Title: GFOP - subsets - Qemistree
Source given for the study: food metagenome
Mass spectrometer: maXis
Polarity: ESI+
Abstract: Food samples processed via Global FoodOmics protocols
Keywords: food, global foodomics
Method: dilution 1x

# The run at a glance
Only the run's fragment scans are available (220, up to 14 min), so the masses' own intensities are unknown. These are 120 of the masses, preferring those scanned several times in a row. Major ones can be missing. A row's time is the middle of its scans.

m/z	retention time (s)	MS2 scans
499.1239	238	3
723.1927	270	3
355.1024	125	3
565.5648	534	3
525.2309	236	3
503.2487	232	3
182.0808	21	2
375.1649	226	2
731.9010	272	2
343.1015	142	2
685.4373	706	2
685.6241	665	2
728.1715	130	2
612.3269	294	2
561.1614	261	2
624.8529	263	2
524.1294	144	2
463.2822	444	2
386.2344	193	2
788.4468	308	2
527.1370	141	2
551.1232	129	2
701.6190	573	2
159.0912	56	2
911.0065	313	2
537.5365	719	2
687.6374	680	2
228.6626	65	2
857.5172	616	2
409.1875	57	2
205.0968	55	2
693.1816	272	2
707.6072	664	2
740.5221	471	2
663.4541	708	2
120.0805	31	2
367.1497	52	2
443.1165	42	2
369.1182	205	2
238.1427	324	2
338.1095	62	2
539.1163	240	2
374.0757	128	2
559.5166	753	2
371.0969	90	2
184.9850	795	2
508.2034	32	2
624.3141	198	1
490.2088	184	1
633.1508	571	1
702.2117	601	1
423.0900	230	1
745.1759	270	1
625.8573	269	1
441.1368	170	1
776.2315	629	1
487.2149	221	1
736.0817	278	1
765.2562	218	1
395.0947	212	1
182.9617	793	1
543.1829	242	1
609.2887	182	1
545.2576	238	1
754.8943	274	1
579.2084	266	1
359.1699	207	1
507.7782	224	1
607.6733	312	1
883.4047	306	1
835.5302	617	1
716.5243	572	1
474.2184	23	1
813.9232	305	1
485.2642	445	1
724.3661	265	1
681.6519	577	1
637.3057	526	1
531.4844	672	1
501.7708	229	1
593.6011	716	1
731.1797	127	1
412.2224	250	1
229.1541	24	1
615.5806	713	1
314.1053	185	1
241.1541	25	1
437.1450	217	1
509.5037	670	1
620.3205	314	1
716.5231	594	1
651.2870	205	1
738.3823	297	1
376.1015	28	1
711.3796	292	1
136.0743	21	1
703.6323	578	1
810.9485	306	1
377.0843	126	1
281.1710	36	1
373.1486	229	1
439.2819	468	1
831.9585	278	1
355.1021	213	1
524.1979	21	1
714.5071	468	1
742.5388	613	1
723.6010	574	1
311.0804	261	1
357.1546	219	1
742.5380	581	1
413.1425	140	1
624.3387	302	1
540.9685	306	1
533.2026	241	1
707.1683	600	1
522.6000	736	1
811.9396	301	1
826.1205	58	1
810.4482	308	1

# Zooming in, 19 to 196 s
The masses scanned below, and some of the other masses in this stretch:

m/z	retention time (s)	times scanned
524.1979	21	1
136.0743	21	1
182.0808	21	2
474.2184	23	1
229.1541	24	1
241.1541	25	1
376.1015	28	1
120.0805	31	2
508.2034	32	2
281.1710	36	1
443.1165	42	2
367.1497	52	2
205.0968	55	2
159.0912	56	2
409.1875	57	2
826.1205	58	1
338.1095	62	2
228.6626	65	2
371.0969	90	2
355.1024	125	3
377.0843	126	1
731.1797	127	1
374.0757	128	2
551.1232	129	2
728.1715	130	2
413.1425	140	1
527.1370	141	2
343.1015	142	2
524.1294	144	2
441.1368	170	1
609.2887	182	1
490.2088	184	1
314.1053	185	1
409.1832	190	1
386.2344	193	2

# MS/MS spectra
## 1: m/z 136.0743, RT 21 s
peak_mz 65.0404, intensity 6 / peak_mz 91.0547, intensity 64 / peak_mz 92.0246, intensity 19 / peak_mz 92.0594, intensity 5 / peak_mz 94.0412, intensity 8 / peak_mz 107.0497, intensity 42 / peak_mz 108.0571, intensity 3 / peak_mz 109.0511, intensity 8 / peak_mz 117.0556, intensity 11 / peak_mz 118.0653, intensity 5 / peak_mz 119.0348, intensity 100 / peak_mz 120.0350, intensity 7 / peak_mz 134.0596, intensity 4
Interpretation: Ion formula C8H10NO+; adduct and structure open. Estimated probability 0.91.
Annotated peaks: 118.0653 C8H8N+ (loss of H2O); 107.0497 C7H7O+ (loss of CH3N); 92.0246 C6H4O+•; 91.0547 C7H7+ (loss of CH3NO)

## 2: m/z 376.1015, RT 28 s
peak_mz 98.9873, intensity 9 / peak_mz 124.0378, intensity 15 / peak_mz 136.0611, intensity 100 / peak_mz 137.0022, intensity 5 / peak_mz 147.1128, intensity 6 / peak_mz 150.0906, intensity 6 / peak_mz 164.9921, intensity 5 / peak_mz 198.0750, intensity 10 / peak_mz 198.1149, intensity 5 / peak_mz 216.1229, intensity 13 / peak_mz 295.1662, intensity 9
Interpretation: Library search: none. No confident formula.

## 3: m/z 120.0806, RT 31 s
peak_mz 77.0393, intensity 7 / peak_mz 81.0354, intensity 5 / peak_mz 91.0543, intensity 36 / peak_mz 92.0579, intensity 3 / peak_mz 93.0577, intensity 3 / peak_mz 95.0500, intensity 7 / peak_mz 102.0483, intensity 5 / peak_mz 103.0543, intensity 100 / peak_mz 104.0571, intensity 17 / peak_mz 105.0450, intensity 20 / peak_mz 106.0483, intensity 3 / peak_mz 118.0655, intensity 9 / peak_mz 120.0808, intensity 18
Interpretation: Ion formula C8H10N+; adduct and structure open. Estimated probability 1.00.
Annotated peaks: 120.0808 precursor; 103.0543 C8H7+ (loss of NH3); 91.0543 C7H7+ (loss of CH3N); 77.0393 C6H5+ (loss of C2H5N)

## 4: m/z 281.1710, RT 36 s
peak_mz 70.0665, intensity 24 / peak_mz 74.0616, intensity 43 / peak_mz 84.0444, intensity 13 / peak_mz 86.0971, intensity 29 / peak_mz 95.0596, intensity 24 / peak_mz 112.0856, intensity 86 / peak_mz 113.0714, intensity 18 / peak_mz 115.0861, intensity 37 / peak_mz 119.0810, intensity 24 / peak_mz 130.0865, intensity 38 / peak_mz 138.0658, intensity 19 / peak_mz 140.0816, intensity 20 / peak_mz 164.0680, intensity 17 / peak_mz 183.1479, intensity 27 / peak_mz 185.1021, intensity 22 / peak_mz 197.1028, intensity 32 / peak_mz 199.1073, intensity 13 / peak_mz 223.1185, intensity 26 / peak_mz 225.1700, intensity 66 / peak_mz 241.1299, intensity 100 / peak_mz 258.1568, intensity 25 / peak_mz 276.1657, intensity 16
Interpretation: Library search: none. No confident formula. Small ions: 130.0865 C6H12NO2+, 119.0810 C4H11N2O2+, 115.0861 C5H11N2O+, 95.0596 C5H7N2+, 86.0971 C5H12N+. Often a marker: 86.0971 (leucine or isoleucine immonium); isomers are possible.

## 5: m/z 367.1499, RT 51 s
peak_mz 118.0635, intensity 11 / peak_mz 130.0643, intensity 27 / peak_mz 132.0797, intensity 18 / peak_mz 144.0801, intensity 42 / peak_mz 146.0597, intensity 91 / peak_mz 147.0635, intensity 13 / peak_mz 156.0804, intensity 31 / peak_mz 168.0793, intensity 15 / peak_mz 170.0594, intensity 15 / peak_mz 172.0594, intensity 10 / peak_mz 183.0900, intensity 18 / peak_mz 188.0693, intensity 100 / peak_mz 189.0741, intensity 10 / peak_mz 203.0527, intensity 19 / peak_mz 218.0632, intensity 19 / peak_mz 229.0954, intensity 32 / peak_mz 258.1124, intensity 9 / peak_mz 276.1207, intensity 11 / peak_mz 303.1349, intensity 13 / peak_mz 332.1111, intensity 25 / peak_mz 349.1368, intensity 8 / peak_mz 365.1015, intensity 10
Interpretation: [M+H]+ of C17H22N2O7. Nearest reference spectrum 1-beta-D-Glucopyranosyl-L-tryptophan, c1ccc2c(c1)c(CC(N)C(=O)O)cn2C1OC(CO)C(O)C(O)C1O; the fit is partial, so an isomer is as likely.
Annotated peaks: 332.1111 C17H18NO6+ (loss of H2O + NH3); 303.1349 C16H19N2O4+ (loss of CH2O2 + H2O); 276.1207 C15H18NO4+ (loss of C2H5NO3); 258.1124 C15H16NO3+; 229.0954 C13H13N2O2+; 188.0693 C11H10NO2+; 183.0900 C12H11N2+; 172.0594 C7H10NO4+; 170.0594 C11H8NO+; 168.0793 C12H10N+; 156.0804 C11H10N+; 146.0597 C9H8NO+; 144.0801 C10H10N+; 132.0797 C9H10N+; 130.0643 C9H8N+

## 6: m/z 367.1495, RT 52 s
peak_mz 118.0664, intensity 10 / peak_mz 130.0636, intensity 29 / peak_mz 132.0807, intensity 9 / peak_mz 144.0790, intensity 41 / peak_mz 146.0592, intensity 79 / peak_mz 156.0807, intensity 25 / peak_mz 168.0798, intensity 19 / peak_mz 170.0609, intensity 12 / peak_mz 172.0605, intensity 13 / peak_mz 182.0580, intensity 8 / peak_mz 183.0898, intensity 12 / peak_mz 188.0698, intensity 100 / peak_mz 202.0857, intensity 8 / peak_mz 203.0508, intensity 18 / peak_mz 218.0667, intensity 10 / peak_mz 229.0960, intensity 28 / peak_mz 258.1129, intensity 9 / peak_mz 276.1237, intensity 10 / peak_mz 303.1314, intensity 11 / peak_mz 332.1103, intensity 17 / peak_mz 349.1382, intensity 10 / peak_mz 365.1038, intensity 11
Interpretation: Likely 1-beta-D-Glucopyranosyl-L-tryptophan, NC(Cc1cn(C2OC(CO)C(O)C(O)C2O)c2ccccc12)C(=O)O (C17H22N2O7, [M+H]+). Estimated probability 0.70.
Annotated peaks: 349.1382 C17H21N2O6+ (loss of H2O); 332.1103 C17H18NO6+ (loss of H2O + NH3); 303.1314 C16H19N2O4+ (loss of CH2O2 + H2O); 276.1237 C15H18NO4+ (loss of C2H5NO3); 258.1129 C15H16NO3+; 229.0960 C13H13N2O2+; 218.0667 C8H12NO6+; 202.0857 C12H12NO2+; 188.0698 C11H10NO2+; 172.0605 C7H10NO4+; 168.0798 C12H10N+; 156.0807 C11H10N+; 146.0592 C9H8NO+; 132.0807 C9H10N+
Structure candidates for C17H22N2O7 [M+H]+, most likely first: 1-beta-D-Glucopyranosyl-L-tryptophan, NC(Cc1cn(C2OC(CO)C(O)C(O)C2O)c2ccccc12)C(=O)O 0.70; Tryptophan 2-C-mannoside, NC(Cc1c(C2OC(CO)C(O)C(O)C2O)[nH]c2ccccc12)C(=O)O 0.09; something else 0.21

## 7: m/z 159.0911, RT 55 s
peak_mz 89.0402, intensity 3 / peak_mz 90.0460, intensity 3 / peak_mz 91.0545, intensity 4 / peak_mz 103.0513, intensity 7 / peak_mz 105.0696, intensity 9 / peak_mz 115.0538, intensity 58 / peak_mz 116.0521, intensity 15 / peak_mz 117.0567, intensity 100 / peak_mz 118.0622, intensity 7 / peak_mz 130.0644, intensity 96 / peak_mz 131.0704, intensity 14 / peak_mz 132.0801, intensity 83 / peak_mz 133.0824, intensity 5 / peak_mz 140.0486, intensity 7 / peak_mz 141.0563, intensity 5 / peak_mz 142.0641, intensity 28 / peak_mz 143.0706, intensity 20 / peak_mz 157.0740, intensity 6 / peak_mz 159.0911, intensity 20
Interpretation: Likely formula C10H10N2 ([M+H]+, ion C10H11N2+). Estimated probability 0.94.
Annotated peaks: 159.0911 precursor; 142.0641 C10H8N+ (loss of NH3); 132.0801 C9H10N+ (loss of HCN); 130.0644 C9H8N+ (loss of CH3N); 117.0567 C8H7N+•; 115.0538 C9H7+ (loss of CH4N2); 105.0696 C8H9+ (loss of C2H2N2); 91.0545 C7H7+ (loss of C3H4N2)
Structure candidates for C10H10N2 [M+H]+, most likely first: 1,2,3,4-tetrahydropyrrolo[2,3-b]indole, c1ccc2c3c([nH]c2c1)NCC3 0.39; 3-(aziridin-2-yl)-1H-indole, c1ccc2c(C3CN3)c[nH]c2c1 0.10; 2-(1H-indol-3-yl)ethanimine, N=CCc1c[nH]c2ccccc12 0.06; something else 0.45

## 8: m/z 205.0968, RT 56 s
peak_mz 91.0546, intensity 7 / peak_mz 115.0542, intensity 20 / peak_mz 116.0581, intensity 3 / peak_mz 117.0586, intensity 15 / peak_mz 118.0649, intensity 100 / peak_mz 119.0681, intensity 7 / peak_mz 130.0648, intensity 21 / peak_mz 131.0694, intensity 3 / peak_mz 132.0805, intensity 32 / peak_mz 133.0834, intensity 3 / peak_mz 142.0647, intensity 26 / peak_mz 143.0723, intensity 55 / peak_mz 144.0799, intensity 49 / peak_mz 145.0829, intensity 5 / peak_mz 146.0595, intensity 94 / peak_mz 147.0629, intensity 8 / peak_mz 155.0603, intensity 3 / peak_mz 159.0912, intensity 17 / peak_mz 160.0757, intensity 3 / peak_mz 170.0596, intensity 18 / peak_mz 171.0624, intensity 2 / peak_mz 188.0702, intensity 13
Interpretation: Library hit: Tryptophan; C11H12N2O2; [M+H]+; NC(Cc1c[nH]c2ccccc12)C(=O)O.
Annotated peaks: 188.0702 C11H10NO2+ (loss of NH3); 170.0596 C11H8NO+ (loss of H2O + NH3); 159.0912 C10H11N2+ tryptophan immonium; 146.0595 C9H8NO+ (loss of C2H5NO); 144.0799 C10H10N+ (loss of CH3NO2); 143.0723 C10H9N+•; 142.0647 C10H8N+ (loss of CH5NO2); 132.0805 C9H10N+ (piece *Cc1c[nH]c2ccccc12); 130.0648 C9H8N+ indolylmethyl (quinolinium); 118.0649 C8H8N+ (piece *c1c[nH]c2ccccc12); 115.0542 C9H7+ (loss of C2H6N2O2); 91.0546 C7H7+

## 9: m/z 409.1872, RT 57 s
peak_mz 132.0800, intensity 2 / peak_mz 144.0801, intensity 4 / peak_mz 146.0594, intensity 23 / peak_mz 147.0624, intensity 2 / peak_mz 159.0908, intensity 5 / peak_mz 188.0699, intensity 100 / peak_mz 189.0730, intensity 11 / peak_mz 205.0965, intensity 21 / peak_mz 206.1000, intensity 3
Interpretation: Comes out with scan 8, and the two masses fit one molecule, C11H12N2O2, as [M+H]+ there and [2M+H]+ here. The ion is then C22H25N4O4+.
Annotated peaks: 205.0965 C11H13N2O2+; 188.0699 C11H10NO2+; 159.0908 C10H11N2+; 146.0594 C9H8NO+; 144.0801 C10H10N+

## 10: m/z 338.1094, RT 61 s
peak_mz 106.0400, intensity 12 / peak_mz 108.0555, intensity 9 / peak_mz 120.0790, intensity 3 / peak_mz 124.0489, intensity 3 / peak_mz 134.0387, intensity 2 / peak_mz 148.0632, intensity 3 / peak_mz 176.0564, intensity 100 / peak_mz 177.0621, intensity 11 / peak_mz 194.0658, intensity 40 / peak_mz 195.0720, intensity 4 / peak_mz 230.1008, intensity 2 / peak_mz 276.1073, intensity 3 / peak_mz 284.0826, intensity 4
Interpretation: Ion formula C13H16N5O6+; adduct and structure open. Estimated probability 0.96.
Annotated peaks: 176.0564 C7H6N5O+; 108.0555 C5H6N3+; 106.0400 C5H4N3+

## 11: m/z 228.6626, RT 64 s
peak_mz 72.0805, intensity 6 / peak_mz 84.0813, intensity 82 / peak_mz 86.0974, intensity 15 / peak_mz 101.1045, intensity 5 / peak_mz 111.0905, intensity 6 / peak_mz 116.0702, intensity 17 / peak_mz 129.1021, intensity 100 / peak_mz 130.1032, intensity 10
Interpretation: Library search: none. No confident formula.

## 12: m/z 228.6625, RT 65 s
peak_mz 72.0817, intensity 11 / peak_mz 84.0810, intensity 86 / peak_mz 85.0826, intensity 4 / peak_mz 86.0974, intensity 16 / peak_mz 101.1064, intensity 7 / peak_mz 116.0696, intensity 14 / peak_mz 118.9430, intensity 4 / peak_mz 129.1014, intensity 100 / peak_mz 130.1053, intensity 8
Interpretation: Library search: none. No confident formula.

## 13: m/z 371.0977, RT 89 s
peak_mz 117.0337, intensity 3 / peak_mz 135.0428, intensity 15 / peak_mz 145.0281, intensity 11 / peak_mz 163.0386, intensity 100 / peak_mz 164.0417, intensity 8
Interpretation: Likely formula C16H18O10 ([M+H]+, ion C16H19O10+). Estimated probability 0.70.
Annotated peaks: 163.0386 C9H7O3+; 145.0281 C9H5O2+; 135.0428 C8H7O2+
Structure candidates for C16H18O10 [M+H]+, most likely first: O=C(C=Cc1ccc(O)c(O)c1)OC1CC(O)(C(=O)O)C(O)C(O)C1O 0.12; O=C(C=Cc1ccc(O)c(O)c1)OC1C(O)C(O)CC(O)(C(=O)O)C1O (in silico) 0.07; O=C(C=Cc1ccc(O)c(O)c1)OC1(O)CC(O)(C(=O)O)CC(O)C1O 0.03; O=C(C=Cc1ccc(O)c(O)c1)OC1C(C(=O)O)OC(CO)C(O)C1O 0.03; something else 0.75

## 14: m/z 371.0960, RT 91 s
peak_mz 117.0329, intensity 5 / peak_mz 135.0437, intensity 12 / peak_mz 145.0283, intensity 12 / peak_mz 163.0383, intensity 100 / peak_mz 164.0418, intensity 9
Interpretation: Likely formula C16H18O10 ([M+H]+, ion C16H19O10+). Estimated probability 0.70.
Annotated peaks: 163.0383 C9H7O3+; 145.0283 C9H5O2+; 135.0437 C8H7O2+; 117.0329 C8H5O+
Structure candidates for C16H18O10 [M+H]+, most likely first: O=C(C=Cc1ccc(O)c(O)c1)OC1CC(O)(C(=O)O)C(O)C(O)C1O 0.12; O=C(C=Cc1ccc(O)c(O)c1)OC1C(O)C(O)CC(O)(C(=O)O)C1O (in silico) 0.07; O=C(C=Cc1ccc(O)c(O)c1)OC1(O)CC(O)(C(=O)O)CC(O)C1O 0.03; O=C(C=Cc1ccc(O)c(O)c1)OC1C(C(=O)O)OC(CO)C(O)C1O 0.03; something else 0.75

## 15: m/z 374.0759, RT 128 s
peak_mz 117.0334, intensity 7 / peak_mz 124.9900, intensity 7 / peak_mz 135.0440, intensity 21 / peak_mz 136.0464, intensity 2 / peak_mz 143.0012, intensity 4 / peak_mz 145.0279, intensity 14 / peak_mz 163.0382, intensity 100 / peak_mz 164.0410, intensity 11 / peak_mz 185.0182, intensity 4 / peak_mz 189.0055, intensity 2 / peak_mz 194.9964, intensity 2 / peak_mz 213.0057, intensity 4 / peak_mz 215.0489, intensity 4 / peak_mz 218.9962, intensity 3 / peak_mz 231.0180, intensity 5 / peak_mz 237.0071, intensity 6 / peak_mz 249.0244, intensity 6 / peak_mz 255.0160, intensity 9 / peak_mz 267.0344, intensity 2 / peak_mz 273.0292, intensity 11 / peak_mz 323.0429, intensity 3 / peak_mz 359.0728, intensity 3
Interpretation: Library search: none. No confident formula.

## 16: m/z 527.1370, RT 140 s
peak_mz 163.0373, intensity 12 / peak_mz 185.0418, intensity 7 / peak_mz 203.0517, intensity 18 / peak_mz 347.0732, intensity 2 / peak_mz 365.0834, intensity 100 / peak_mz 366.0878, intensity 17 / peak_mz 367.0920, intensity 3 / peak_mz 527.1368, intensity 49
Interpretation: [M+Na]+ of C21H28O14; a weak lead is 6-Caffeoylsucrose, O=C(C=Cc1ccc(O)c(O)c1)OCC1OC(OC2(CO)OC(CO)C(O)C2O)C(O)C(O)C1O or something close to it. Estimated probability 0.52.
Annotated peaks: 527.1368 precursor; 365.0834 C15H18NaO9+; 203.0517 C6H12NaO6+; 185.0418 C6H10NaO5+
Structure candidates for C21H28O14 [M+Na]+, most likely first: 6-Caffeoylsucrose, O=C(C=Cc1ccc(O)c(O)c1)OCC1OC(OC2(CO)OC(CO)C(O)C2O)C(O)C(O)C1O 0.18; O=C(C=Cc1ccc(O)c(O)c1)OC1C(CO)OC(OC2(CO)OC(CO)C(O)C2O)C(O)C1O 0.11; something else 0.71

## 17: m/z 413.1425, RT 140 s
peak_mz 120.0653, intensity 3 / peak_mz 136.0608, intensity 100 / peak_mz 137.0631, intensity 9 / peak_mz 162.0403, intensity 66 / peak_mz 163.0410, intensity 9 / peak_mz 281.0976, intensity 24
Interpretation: [M+H]+, C15H20N6O8, CC(O)C(NC(=O)Nc1ncnc2c1ncn2C1OC(CO)C(O)C1O)C(=O)O, N6-Threonylcarbamoyladenosine [level 2].
Annotated peaks: 120.0653 C4H10NO3+ (piece *NC(C(=O)O)C(C)O)

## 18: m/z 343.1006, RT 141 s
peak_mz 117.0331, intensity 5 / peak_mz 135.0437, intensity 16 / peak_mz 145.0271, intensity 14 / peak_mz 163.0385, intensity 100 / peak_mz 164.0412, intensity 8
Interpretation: [M+H]+ of C15H18O9; a weak lead is Caffeic acid hexoside, O=C(C=Cc1ccc(O)c(O)c1)OC1OC(CO)C(O)C(O)C1O or something close to it. Estimated probability 0.60. Likely class: Cinnamic acids and derivatives.
Annotated peaks: 163.0385 C9H7O3+; 145.0271 C9H5O2+; 135.0437 C8H7O2+; 117.0331 C8H5O+

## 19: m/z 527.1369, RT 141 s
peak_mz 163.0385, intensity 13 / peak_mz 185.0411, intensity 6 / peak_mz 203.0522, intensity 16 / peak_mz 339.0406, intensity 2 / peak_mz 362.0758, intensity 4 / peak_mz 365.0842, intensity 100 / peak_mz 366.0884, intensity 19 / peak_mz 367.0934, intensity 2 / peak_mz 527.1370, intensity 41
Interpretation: [M+Na]+ of C21H28O14; a weak lead is 6-Caffeoylsucrose, O=C(C=Cc1ccc(O)c(O)c1)OCC1OC(OC2(CO)OC(CO)C(O)C2O)C(O)C(O)C1O or something close to it. Estimated probability 0.52.
Annotated peaks: 527.1370 precursor; 365.0842 C15H18NaO9+; 203.0522 C6H12NaO6+; 185.0411 C6H10NaO5+; 163.0385 C9H7O3+
Structure candidates for C21H28O14 [M+Na]+, most likely first: 6-Caffeoylsucrose, O=C(C=Cc1ccc(O)c(O)c1)OCC1OC(OC2(CO)OC(CO)C(O)C2O)C(O)C(O)C1O 0.18; O=C(C=Cc1ccc(O)c(O)c1)OC1C(CO)OC(OC2(CO)OC(CO)C(O)C2O)C(O)C1O 0.11; something else 0.71

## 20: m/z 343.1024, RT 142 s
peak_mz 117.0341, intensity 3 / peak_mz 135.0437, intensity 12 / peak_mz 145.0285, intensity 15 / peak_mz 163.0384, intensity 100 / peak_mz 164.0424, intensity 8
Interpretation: [M+H]+ of C15H18O9; a weak lead is Caffeic acid hexoside, O=C(C=Cc1ccc(O)c(O)c1)OC1OC(CO)C(O)C(O)C1O or something close to it. Estimated probability 0.60.
Annotated peaks: 163.0384 C9H7O3+; 145.0285 C9H5O2+; 135.0437 C8H7O2+

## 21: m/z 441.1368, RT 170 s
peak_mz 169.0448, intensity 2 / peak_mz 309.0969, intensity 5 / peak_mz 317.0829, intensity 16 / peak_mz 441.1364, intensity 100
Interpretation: Likely formula C18H26O11 ([M+Na]+, ion C18H26NaO11+). Estimated probability 0.98. Likely class: Organooxygen compounds.
Annotated peaks: 441.1364 precursor; 317.0829 C11H18NaO9+; 309.0969 C15H17O7+

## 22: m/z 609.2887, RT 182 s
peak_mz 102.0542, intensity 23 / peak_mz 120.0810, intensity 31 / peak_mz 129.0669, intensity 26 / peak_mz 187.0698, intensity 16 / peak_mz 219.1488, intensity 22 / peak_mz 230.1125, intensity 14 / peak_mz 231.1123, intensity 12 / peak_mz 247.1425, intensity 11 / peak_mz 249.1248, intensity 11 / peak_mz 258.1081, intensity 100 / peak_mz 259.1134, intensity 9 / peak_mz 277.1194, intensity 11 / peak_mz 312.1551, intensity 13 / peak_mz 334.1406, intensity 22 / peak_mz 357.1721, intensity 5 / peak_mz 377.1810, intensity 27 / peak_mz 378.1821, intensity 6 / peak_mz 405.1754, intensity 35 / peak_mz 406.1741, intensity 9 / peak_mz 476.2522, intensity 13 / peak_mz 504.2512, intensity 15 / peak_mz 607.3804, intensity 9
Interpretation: Likely formula C27H40N6O10 ([M+H]+, ion C27H41N6O10+). Estimated probability 0.91.
Annotated peaks: 504.2512 C22H38N3O10+; 357.1721 C10H25N6O8+; 312.1551 C14H22N3O5+; 258.1081 C10H16N3O5+; 249.1248 C16H15N3+•; 247.1425 C14H19N2O2+; 231.1123 C13H15N2O2+; 230.1125 C9H16N3O4+; 219.1488 C13H19N2O+; 120.0810 C8H10N+; 102.0542 C4H8NO2+
Structure candidates for C27H40N6O10 [M+H]+, most likely first: CC(N)C(=O)NCC(=O)NC(CCC(=O)O)C(=O)NC(Cc1ccccc1)C(=O)NC(C(=O)NC(CO)C(=O)O)C(C)C (in silico) 0.11; something else 0.89

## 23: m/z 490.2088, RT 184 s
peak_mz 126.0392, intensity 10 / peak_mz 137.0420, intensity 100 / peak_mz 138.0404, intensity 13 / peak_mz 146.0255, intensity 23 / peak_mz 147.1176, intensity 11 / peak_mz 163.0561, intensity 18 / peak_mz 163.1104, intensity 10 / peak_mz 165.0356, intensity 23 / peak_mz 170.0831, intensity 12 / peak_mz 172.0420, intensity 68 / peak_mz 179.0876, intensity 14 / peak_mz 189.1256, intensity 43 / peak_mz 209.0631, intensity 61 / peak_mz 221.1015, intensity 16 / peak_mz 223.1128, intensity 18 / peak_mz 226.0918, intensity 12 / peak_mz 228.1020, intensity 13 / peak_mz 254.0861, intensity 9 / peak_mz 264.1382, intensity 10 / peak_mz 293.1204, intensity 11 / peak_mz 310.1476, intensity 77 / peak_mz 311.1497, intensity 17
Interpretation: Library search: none. No confident formula.

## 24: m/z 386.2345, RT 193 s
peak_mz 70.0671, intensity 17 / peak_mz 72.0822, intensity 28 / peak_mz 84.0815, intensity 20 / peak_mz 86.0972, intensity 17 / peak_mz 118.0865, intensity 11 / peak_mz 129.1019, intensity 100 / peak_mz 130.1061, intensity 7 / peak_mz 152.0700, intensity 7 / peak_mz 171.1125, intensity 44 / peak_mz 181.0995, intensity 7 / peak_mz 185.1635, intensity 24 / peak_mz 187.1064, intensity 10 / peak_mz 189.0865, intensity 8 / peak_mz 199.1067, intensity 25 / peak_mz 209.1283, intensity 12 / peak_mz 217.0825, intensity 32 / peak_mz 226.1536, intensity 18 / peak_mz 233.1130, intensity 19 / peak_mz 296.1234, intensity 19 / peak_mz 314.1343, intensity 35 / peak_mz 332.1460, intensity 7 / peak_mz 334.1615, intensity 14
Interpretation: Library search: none. No confident formula. Small ions: 118.0865 C5H12NO2+, 86.0972 C5H12N+, 84.0815 C5H10N+. Often a marker: 86.0972 (leucine or isoleucine immonium), 84.0815 (lysine or pipecolate immonium); isomers are possible.

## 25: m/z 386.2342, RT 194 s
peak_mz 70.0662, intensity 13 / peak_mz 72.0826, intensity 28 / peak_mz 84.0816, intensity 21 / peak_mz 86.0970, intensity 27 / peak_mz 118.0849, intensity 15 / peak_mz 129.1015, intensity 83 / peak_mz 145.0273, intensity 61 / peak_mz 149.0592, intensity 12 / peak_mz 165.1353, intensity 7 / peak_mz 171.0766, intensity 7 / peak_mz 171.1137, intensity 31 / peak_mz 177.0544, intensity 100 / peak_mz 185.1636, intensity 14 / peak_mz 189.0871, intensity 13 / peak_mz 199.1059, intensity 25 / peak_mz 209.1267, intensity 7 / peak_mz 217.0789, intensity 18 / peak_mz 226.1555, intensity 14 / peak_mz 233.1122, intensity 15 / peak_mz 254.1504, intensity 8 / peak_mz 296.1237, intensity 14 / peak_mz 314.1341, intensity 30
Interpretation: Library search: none. No confident formula. Small ions: 118.0849 C5H12NO2+, 86.0970 C5H12N+, 84.0816 C5H10N+. Often a marker: 86.0970 (leucine or isoleucine immonium), 84.0816 (lysine or pipecolate immonium); isomers are possible.

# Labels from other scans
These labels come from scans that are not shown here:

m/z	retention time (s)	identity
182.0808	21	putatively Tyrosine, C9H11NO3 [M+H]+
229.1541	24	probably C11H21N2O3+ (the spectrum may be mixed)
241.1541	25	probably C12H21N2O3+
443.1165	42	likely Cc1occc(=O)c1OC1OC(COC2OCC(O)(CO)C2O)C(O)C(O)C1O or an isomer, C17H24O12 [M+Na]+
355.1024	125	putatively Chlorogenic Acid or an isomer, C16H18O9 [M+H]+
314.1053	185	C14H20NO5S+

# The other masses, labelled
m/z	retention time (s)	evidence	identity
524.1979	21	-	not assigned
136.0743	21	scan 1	C8H10NO+
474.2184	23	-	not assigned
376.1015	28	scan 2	not assigned
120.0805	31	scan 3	C8H10N+
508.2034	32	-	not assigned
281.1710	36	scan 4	not assigned
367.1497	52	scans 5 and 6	likely 1-beta-D-Glucopyranosyl-L-tryptophan, C17H22N2O7 [M+H]+
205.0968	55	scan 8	putatively Tryptophan, C11H12N2O2 [M+H]+
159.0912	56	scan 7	probably C10H10N2 [M+H]+
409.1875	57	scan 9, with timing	probably [2M+H]+ of the molecule that gives 205.0968 (putatively Tryptophan)
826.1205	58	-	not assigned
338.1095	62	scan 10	C13H16N5O6+
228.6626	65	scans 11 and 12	not assigned
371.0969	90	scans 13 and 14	probably C16H18O10 [M+H]+
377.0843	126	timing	probably [M+Na]+ of the molecule that gives 355.1024 (putatively Chlorogenic Acid or an isomer)
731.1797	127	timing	probably [2M+Na]+ of the molecule that gives 355.1024 (putatively Chlorogenic Acid or an isomer)
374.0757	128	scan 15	not assigned
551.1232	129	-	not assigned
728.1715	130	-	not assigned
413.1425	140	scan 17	putatively N6-Threonylcarbamoyladenosine, C15H20N6O8 [M+H]+
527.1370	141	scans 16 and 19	tentatively 6-Caffeoylsucrose or an isomer, C21H28O14 [M+Na]+
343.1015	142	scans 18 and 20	tentatively Caffeic acid hexoside or an isomer, C15H18O9 [M+H]+
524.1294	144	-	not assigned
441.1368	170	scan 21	probably C18H26O11 [M+Na]+
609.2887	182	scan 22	probably C27H40N6O10 [M+H]+
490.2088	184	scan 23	not assigned
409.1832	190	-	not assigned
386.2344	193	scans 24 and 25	not assigned

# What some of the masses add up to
- At 55 s, 2 masses probably come from one molecule, putatively Tryptophan (C11H12N2O2): 205.0968 [M+H]+ and 409.1875 [2M+H]+.
- At 125 s, 3 masses probably come from one molecule, putatively Chlorogenic Acid or an isomer (C16H18O9): 355.1024 [M+H]+, 377.0843 [M+Na]+ and 731.1797 [2M+Na]+.